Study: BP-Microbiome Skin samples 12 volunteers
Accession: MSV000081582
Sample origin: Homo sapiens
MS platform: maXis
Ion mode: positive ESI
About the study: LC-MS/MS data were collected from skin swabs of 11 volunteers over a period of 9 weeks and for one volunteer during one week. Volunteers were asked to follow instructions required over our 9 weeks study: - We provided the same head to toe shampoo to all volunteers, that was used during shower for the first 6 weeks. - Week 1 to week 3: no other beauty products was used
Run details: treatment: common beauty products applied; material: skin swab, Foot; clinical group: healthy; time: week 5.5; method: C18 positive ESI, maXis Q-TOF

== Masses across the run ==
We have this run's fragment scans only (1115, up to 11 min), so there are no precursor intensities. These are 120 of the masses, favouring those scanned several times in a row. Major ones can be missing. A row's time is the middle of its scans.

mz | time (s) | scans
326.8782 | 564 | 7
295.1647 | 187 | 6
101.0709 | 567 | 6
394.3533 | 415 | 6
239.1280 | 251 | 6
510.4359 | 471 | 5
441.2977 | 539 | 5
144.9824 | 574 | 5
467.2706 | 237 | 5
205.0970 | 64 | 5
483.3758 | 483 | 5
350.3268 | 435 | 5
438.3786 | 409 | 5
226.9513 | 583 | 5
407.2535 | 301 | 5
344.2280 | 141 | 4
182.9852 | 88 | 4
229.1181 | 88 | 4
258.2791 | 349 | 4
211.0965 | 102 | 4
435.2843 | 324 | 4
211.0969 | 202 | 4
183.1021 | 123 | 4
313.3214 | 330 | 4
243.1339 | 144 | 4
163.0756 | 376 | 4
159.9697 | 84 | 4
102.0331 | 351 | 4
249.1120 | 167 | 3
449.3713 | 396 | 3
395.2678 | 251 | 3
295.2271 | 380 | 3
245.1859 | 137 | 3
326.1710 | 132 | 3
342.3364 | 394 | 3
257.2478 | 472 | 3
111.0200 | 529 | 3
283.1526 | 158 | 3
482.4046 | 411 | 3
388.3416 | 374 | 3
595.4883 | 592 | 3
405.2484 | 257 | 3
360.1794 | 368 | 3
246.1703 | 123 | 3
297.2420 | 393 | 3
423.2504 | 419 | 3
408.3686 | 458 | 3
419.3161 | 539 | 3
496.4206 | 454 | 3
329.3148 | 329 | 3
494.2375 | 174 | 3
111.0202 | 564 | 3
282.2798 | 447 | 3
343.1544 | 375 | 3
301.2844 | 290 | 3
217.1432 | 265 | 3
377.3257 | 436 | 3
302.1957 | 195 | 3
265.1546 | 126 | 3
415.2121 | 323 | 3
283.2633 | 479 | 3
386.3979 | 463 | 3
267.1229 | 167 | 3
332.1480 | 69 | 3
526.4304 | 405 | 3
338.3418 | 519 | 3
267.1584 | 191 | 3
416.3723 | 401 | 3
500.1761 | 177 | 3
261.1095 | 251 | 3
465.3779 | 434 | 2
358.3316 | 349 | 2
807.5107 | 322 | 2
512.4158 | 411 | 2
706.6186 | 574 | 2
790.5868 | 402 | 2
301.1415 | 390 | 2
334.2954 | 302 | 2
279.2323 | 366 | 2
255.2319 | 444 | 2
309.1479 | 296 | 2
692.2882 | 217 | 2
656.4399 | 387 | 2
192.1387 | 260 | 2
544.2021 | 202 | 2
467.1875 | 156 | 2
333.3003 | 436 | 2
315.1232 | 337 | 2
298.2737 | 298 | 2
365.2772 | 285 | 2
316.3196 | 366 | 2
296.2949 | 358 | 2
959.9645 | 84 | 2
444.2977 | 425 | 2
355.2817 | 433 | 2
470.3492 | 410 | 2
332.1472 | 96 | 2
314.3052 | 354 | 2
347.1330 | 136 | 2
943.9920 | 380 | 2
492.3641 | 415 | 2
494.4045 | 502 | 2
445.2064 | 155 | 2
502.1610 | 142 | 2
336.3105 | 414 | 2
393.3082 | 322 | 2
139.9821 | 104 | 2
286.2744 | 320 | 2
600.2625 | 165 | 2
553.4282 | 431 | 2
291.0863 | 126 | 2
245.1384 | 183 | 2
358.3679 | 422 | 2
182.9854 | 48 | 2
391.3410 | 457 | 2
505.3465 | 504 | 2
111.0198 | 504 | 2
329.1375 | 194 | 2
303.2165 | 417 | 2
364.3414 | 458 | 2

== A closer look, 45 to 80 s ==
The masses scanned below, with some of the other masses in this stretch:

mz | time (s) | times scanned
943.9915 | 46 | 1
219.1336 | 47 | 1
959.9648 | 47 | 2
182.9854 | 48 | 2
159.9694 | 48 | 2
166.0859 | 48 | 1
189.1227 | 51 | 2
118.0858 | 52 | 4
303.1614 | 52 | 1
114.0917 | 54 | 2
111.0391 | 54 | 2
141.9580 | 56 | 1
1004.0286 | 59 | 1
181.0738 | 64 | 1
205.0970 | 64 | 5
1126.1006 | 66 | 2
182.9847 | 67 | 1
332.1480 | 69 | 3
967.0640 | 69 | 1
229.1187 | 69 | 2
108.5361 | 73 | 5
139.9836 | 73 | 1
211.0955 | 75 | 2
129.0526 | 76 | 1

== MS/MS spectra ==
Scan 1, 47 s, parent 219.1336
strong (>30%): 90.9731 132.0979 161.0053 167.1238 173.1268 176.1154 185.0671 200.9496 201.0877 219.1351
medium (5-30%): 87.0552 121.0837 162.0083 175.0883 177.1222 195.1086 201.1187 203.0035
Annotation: Ion formula probably C9H19N2O4+. Much of the strong signal is not assigned to this ion.

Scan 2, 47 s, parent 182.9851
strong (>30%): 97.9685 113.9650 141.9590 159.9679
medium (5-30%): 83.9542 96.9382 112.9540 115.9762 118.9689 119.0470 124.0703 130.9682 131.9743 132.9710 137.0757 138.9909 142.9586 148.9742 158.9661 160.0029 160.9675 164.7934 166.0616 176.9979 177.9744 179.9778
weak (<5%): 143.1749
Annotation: Reads as inorganic or metal-containing ion. A better scan would help confirm this.

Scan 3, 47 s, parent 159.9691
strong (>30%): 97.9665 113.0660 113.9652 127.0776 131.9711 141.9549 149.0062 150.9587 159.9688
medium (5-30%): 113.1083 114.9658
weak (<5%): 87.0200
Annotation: Ion formula probably C4H2NO4S+. A better scan would help confirm this.

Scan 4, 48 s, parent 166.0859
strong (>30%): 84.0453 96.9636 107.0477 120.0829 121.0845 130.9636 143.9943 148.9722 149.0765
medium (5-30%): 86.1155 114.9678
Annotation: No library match. No confident formula. By mass alone: 84.0453 C4H6NO+. Often a marker: 84.0453 (glutamate or glutamine fragment); isomers are possible.

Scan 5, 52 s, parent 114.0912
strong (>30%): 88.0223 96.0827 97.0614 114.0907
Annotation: Composition C6H12NO+; not identified further.

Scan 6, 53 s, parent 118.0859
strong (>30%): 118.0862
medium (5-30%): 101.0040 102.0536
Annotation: Composition C5H12NO2+; not identified further. A better scan would help confirm this.

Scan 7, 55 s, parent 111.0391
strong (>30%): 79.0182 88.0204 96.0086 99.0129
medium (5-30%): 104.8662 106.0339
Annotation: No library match. No confident formula.

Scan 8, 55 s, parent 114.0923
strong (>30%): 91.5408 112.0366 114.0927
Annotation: Composition C6H12NO+; not identified further. A better scan would help confirm this.

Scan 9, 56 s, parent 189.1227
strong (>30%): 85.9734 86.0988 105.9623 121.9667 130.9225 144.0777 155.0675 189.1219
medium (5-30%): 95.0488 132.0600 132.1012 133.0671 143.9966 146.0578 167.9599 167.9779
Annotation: Composition C8H17N2O3+; not identified further. A better scan would help confirm this. Much of the strong signal is not assigned to this ion.

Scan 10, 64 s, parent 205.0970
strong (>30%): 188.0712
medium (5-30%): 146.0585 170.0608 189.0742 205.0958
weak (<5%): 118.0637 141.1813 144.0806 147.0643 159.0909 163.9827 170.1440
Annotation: Likely Tryptophan, NC(Cc1c[nH]c2ccccc12)C(=O)O (C11H12N2O2, [M+H]+). Class: Indoles and derivatives. A better scan would help confirm this.
Chance of each structure for C11H12N2O2 [M+H]+:
  Tryptophan, NC(Cc1c[nH]c2ccccc12)C(=O)O 72%
  other 28%
Annotated peaks:
  m/z 205.0958 precursor
  m/z 188.0712 C11H10NO2+
  m/z 170.0608 C11H8NO+
  m/z 146.0585 C9H8NO+
  m/z 118.0637 C8H8N+ (piece *c1c[nH]c2ccccc12)

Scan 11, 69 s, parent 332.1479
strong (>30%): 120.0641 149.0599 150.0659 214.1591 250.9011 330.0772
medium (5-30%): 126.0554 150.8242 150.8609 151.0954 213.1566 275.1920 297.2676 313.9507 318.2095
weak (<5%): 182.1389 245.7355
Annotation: Ion formula probably C18H22NO5+. A better scan would help confirm this. Much of the strong signal is not assigned to this ion.

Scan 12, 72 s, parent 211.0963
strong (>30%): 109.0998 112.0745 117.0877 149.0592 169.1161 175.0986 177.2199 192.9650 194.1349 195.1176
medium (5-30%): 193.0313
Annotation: Composition C11H15O4+; not identified further. A better scan would help confirm this. Much of the strong signal is not assigned to this ion.

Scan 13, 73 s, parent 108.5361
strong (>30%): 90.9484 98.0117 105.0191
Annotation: Reads as inorganic or metal-containing ion. A better scan would help confirm this.

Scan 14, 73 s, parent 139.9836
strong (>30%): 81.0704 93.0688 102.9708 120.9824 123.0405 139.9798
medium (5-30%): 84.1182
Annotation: Reads as inorganic or metal-containing ion. A better scan would help confirm this.

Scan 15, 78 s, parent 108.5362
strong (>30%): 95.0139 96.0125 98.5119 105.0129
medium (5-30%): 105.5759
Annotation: Reads as inorganic or metal-containing ion. A better scan would help confirm this.

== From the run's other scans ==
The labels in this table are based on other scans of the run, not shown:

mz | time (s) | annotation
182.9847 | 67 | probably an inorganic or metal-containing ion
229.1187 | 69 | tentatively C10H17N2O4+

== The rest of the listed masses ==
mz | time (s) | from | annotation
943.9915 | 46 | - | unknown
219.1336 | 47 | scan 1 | tentatively C9H19N2O4+ (the spectrum may be mixed)
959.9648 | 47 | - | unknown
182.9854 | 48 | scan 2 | probably an inorganic or metal-containing ion
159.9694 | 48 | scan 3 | tentatively C4H2NO4S+
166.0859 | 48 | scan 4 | unknown
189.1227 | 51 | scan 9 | probably C8H17N2O3+ (the spectrum may be mixed)
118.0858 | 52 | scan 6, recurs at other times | probably C5H12NO2+ (perhaps background, or a peak's tail)
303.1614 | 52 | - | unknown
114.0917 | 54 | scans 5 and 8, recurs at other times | probably C6H12NO+ (perhaps background, or a peak's tail)
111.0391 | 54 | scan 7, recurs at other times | unknown (perhaps background, or a peak's tail)
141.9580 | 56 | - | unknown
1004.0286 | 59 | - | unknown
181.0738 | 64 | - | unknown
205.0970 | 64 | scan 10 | likely Tryptophan, C11H12N2O2 [M+H]+
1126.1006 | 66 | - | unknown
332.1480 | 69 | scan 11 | tentatively C18H22NO5+ (the spectrum may be mixed)
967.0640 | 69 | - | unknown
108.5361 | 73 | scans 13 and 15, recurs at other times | probably an inorganic or metal-containing ion (perhaps background, or a peak's tail)
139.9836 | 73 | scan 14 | probably an inorganic or metal-containing ion
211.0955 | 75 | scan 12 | probably C11H15O4+ (the spectrum may be mixed)
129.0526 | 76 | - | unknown